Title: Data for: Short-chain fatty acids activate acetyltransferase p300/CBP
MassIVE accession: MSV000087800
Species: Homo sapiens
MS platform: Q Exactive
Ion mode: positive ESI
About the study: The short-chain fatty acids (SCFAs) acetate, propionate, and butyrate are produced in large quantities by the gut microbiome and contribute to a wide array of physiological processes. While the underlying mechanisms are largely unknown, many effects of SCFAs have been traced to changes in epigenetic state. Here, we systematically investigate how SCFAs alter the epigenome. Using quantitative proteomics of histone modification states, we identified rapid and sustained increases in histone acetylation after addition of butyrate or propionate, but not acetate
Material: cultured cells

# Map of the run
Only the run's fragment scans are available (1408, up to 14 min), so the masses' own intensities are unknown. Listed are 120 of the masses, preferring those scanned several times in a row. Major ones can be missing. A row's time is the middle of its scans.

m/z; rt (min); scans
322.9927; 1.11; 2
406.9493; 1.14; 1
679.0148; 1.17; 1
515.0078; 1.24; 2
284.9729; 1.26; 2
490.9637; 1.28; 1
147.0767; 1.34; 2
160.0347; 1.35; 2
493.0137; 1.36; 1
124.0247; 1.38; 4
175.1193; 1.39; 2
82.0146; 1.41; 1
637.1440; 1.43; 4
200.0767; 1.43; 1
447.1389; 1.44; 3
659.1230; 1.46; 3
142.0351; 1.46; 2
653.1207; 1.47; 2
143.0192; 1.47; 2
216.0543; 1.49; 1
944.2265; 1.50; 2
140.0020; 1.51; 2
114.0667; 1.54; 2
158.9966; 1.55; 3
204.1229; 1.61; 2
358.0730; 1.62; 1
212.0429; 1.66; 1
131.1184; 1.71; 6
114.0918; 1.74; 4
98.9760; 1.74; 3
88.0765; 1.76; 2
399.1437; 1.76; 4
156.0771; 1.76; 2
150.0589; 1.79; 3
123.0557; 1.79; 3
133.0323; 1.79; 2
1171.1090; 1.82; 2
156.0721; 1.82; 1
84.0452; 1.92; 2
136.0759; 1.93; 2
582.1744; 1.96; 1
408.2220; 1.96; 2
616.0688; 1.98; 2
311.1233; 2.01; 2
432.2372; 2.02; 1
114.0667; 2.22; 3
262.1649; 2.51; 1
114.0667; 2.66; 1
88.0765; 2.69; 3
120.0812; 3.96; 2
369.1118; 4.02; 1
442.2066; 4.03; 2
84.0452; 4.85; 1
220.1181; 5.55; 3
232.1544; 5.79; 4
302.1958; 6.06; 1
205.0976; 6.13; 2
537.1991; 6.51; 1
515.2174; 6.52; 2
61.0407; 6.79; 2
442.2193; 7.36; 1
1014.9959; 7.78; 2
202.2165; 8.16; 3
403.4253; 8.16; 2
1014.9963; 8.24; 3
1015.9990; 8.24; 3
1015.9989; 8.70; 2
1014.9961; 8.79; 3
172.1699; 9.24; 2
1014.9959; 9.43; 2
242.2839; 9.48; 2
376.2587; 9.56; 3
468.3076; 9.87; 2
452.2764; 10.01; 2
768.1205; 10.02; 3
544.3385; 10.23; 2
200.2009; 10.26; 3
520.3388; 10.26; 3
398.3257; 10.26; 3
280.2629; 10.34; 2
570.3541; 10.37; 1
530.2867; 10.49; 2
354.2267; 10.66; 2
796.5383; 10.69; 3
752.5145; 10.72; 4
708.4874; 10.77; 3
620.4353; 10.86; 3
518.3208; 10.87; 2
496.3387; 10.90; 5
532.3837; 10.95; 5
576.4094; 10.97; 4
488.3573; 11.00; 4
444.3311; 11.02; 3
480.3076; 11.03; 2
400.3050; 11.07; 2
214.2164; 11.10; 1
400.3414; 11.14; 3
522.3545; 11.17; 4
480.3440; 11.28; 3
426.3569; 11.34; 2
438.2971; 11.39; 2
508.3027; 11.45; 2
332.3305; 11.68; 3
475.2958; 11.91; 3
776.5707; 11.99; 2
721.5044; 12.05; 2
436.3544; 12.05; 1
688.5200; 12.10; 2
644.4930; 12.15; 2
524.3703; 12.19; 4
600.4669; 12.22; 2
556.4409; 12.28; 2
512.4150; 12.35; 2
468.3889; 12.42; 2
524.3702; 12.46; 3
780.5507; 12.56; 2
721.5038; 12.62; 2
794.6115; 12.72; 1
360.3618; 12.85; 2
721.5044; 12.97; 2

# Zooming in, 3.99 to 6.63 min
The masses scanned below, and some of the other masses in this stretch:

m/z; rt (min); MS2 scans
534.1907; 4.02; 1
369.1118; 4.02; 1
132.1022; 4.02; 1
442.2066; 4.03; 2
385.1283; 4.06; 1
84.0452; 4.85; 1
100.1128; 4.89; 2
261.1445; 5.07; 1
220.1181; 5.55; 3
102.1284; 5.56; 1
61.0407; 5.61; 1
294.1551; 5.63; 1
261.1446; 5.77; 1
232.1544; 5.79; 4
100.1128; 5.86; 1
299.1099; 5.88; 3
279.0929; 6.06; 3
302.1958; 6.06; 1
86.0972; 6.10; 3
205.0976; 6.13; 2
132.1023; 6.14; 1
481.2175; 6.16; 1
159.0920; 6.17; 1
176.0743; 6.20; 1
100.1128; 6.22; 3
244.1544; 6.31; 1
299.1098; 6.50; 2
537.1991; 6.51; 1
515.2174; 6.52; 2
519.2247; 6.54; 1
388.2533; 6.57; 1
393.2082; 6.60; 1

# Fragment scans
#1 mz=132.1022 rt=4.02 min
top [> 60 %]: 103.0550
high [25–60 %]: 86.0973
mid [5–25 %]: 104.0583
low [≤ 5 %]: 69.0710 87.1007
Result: [M+H]+ of C6H13NO2; a weak lead is Leucine, CC(C)CC(N)C(=O)O or something close to it. Much of the strong signal is not assigned to this ion.

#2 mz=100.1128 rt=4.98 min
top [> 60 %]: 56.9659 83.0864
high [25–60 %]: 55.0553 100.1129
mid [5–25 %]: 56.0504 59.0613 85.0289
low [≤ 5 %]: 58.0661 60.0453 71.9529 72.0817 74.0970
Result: Likely Cyclohexylamine, NC1CCCCC1 (C6H13N, [M+H]+). Estimated probability 0.81.
Possible structures for C6H13N [M+H]+ (probability): Cyclohexylamine, NC1CCCCC1 81% | not listed 19%
Peaks: 55.0553 C4H7+ loss of C2H7N | 56.0504 C3H6N+ loss of C3H8 | 83.0864 C6H11+ loss of NH3 | 100.1129 precursor

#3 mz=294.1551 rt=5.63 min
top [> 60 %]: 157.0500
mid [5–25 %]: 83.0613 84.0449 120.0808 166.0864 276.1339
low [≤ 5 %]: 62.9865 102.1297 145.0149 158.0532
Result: Likely Triethyl citrate, CCOC(=O)CC(O)(CC(=O)OCC)C(=O)OCC or a close isomer (C12H20O7, [M+NH4]+). Estimated probability 0.88.
Possible structures for C12H20O7 [M+NH4]+ (probability): Triethyl citrate, CCOC(=O)CC(O)(CC(=O)OCC)C(=O)OCC 40% | not listed 60%
Peaks: 157.0500 C7H9O4+ | 166.0864 C9H12NO2+

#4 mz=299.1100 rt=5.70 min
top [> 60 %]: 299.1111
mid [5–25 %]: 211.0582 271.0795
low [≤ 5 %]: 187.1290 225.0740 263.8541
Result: Likely Triethyl citrate, CCOC(=O)CC(O)(CC(=O)OCC)C(=O)OCC (C12H20O7, [M+Na]+). Estimated probability 0.73.
Possible structures for C12H20O7 [M+Na]+ (probability): Triethyl citrate, CCOC(=O)CC(O)(CC(=O)OCC)C(=O)OCC 73% | not listed 27%
Peaks: 211.0582 C8H12NaO5+ loss of C4H8O2 | 225.0740 C9H14NaO5+ loss of C3H6O2 | 271.0795 C10H16NaO7+ loss of C2H4 | 299.1111 precursor

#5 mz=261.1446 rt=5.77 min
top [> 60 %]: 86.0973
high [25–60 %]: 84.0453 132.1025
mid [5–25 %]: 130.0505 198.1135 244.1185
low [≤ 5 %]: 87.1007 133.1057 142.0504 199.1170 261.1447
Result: [M+H]+ of C11H20N2O5; a weak lead is 2-[[(4S)-4-amino-4-carboxybutanoyl]amino]hexanoic acid, CCCCC(NC(=O)CCC(N)C(=O)O)C(=O)O or something close to it. Estimated probability 0.51.
Peaks: 84.0453 C4H6NO+ | 86.0973 C5H12N+ | 130.0505 C5H8NO3+ | 132.1025 C6H14NO2+ | 198.1135 C10H16NO3+ loss of CH5NO2 | 244.1185 C11H18NO5+ loss of NH3 | 261.1447 precursor

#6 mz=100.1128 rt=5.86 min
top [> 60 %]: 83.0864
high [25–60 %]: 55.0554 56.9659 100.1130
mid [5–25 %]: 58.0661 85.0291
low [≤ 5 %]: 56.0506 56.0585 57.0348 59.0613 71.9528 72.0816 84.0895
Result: Likely Cyclohexylamine, NC1CCCCC1 (C6H13N, [M+H]+). Estimated probability 0.81. Class: Organonitrogen compounds.
Possible structures for C6H13N [M+H]+ (probability): Cyclohexylamine, NC1CCCCC1 81% | not listed 19%
Peaks: 55.0554 C4H7+ loss of C2H7N | 58.0661 C3H8N+ loss of C3H6 | 72.0816 C4H10N+ loss of C2H4 | 83.0864 C6H11+ loss of NH3 | 100.1130 precursor

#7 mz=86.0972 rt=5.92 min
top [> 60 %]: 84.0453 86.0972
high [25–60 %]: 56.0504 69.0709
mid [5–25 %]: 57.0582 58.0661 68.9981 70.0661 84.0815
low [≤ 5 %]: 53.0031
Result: Mass differences fit NH3 to 69.0709. Fragments with one fitting formula: 84.0815 C5H10N+, 70.0661 C4H8N+, 69.0709 C5H9+, 58.0661 C3H8N+, 56.0504 C3H6N+. No confident formula. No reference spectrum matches.

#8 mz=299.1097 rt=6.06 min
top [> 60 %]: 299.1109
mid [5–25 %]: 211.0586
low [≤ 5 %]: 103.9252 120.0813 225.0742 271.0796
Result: Mass differences fit C2H4 to 271.0796. No confident formula. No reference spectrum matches.

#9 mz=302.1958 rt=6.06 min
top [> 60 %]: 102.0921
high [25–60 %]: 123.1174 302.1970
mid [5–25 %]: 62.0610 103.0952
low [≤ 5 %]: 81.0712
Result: Tentatively CC1(C)CC(OC(=O)CCC(=O)O)CC(C)(C)N1CCO (C15H27NO5, [M+H]+). Estimated probability 0.66.
Possible structures for C15H27NO5 [M+H]+ (probability): CC1(C)CC(OC(=O)CCC(=O)O)CC(C)(C)N1CCO 66% | CC1(C)CC(O)CC(C)(C)N1CCOC(=O)CCC(=O)O 5% | CCON1C(C)(C)CC(OC(=O)CCC(=O)O)CC1(C)C 4% | CC(O)N1C(C)(C)CC(OC(=O)CCC(=O)O)CC1(C)C 3% | not listed 22%
Peaks: 62.0610 C2H8NO+ | 102.0921 C5H12NO+ | 123.1174 C9H15+ | 302.1970 precursor

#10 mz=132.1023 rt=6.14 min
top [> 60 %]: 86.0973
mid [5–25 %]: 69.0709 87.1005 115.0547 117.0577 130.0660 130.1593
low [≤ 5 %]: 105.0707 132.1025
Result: [M+H]+ of C6H13NO2; a weak lead is Isoleucine, CCC(C)C(N)C(=O)O or something close to it. Estimated probability 0.63. Class: Carboxylic acids and derivatives.
Peaks: 69.0709 C5H9+ loss of CH5NO2 | 86.0973 C5H12N+ loss of CH2O2 | 132.1025 precursor

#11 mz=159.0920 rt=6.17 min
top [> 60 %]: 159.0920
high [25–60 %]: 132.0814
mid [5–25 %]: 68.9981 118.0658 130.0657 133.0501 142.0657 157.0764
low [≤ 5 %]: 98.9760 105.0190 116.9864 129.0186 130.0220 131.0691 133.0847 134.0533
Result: C10H11N2+; most likely C10H10N2 as [M+H]+. No structure assigned. Estimated probability 0.83.
Possible structures for C10H10N2 [M+H]+ (probability): 1,2,3,4-tetrahydropyrrolo[2,3-b]indole, c1ccc2c3c([nH]c2c1)NCC3 38% | 1,5-Naphthalenediamine, Nc1cccc2c(N)cccc12 9% | 2-(1H-indol-3-yl)ethanimine, N=CCc1c[nH]c2ccccc12 4% | not listed 49%
Peaks: 118.0658 C8H8N+ loss of C2H3N | 130.0657 C9H8N+ loss of CH3N | 132.0814 C9H10N+ loss of HCN | 142.0657 C10H8N+ loss of NH3 | 159.0920 precursor

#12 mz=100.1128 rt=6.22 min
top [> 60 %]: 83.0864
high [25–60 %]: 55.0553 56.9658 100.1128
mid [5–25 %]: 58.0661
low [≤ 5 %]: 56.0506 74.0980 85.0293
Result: Likely Cyclohexylamine, NC1CCCCC1 (C6H13N, [M+H]+). Estimated probability 0.79.
Possible structures for C6H13N [M+H]+ (probability): Cyclohexylamine, NC1CCCCC1 79% | not listed 21%
Peaks: 55.0553 C4H7+ loss of C2H7N | 58.0661 C3H8N+ loss of C3H6 | 83.0864 C6H11+ loss of NH3 | 100.1128 precursor

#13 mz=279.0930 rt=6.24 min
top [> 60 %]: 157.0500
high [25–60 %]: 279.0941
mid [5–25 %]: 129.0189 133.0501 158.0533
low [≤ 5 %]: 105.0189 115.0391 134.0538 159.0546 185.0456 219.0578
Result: Best ion formula, uncertain: C18H16OP+. Much of the strong signal is not assigned to this ion.

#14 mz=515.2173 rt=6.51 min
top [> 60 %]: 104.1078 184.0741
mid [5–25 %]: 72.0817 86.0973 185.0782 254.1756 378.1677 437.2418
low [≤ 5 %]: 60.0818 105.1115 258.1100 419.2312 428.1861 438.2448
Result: Fragments with one fitting formula: 104.1078 C5H14NO+, 86.0973 C5H12N+, 72.0817 C4H10N+. Often a marker: 104.1078 (choline); isomers are possible. No confident formula. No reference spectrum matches.

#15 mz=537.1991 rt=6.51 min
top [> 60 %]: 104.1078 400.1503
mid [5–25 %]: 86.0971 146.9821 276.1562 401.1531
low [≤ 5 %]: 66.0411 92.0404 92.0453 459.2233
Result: Fragments with one fitting formula: 104.1078 C5H14NO+, 86.0971 C5H12N+. Often a marker: 104.1078 (choline); isomers are possible. No confident formula. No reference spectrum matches.

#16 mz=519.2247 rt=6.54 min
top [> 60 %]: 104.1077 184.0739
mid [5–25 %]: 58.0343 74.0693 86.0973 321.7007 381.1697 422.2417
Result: Fragments with one fitting formula: 104.1077 C5H14NO+, 86.0973 C5H12N+. Often a marker: 104.1077 (choline); isomers are possible. No confident formula. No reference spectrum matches.

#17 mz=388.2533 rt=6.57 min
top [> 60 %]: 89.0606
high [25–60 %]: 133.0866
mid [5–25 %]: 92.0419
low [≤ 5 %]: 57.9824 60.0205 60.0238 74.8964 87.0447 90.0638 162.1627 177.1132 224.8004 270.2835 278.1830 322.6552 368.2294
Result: Likely Octaethylene glycol, OCCOCCOCCOCCOCCOCCOCCOCCO (C16H34O9, [M+NH4]+). Estimated probability 0.89.
Possible structures for C16H34O9 [M+NH4]+ (probability): Octaethylene glycol, OCCOCCOCCOCCOCCOCCOCCOCCO 89% | not listed 11%
Peaks: 89.0606 C4H9O2+ | 133.0866 C6H13O3+ | 177.1132 C8H17O4+

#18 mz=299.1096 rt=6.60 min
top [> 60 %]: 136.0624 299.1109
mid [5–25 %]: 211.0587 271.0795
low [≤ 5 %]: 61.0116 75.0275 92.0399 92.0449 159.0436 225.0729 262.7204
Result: Ion formula C12H20NaO7+; adduct and structure open. This scan alone may not settle the call.

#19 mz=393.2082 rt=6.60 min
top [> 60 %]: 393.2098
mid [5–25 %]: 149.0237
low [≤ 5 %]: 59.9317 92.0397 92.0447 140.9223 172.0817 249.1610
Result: Appears at about the same time as scan 17, and together they fit one molecule, C16H34O9, as [M+NH4]+ there and [M+Na]+ here. So this ion is probably C16H34NaO9+.

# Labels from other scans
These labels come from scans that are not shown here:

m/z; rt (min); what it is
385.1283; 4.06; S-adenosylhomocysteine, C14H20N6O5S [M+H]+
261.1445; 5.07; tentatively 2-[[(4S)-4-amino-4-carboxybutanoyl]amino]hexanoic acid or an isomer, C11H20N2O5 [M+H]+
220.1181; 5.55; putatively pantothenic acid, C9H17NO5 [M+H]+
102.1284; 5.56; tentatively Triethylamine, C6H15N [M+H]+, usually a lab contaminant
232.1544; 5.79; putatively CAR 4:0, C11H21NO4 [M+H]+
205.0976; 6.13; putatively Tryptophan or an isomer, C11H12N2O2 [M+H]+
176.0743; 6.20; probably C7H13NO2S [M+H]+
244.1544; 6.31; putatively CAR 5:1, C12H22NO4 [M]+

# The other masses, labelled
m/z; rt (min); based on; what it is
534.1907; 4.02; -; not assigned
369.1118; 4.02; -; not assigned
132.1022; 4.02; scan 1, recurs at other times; tentatively Leucine or an isomer, C6H13NO2 [M+H]+ (the spectrum may be mixed) (perhaps background, or a peak's tail)
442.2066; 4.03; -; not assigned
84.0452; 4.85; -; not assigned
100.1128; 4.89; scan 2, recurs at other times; likely Cyclohexylamine, C6H13N [M+H]+, usually a lab contaminant (perhaps background, or a peak's tail)
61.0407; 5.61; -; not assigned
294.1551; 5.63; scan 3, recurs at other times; likely Triethyl citrate or an isomer, C12H20O7 [M+NH4]+, usually a lab contaminant (perhaps background, or a peak's tail)
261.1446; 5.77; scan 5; tentatively 2-[[(4S)-4-amino-4-carboxybutanoyl]amino]hexanoic acid or an isomer, C11H20N2O5 [M+H]+
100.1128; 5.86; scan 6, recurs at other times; likely Cyclohexylamine, C6H13N [M+H]+, usually a lab contaminant (perhaps background, or a peak's tail)
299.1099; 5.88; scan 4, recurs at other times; likely Triethyl citrate, C12H20O7 [M+Na]+, usually a lab contaminant (perhaps background, or a peak's tail)
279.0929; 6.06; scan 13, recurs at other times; tentatively C18H16OP+ (the spectrum may be mixed) (perhaps background, or a peak's tail)
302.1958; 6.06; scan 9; tentatively CC1(C)CC(OC(=O)CCC(=O)O)CC(C)(C)N1CCO, C15H27NO5 [M+H]+, usually a lab contaminant
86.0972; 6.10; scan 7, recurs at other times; not assigned (perhaps background, or a peak's tail)
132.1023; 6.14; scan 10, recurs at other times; tentatively Isoleucine or an isomer, C6H13NO2 [M+H]+ (perhaps background, or a peak's tail)
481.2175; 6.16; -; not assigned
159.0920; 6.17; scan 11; probably C10H10N2 [M+H]+
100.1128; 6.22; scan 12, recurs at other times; likely Cyclohexylamine, C6H13N [M+H]+, usually a lab contaminant (perhaps background, or a peak's tail)
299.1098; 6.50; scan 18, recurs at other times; probably C12H20NaO7+ (perhaps background, or a peak's tail)
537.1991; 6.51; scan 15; not assigned
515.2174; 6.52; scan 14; not assigned
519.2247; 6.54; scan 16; not assigned
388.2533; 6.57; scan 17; likely Octaethylene glycol, C16H34O9 [M+NH4]+, usually a lab contaminant
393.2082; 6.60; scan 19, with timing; probably [M+Na]+ of the molecule that gives 388.2533 (likely Octaethylene glycol), usually a lab contaminant

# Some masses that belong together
- At 6.57 min, 2 masses probably come from one molecule, likely Octaethylene glycol (C16H34O9), usually a lab contaminant: 388.2533 [M+NH4]+ and 393.2082 [M+Na]+.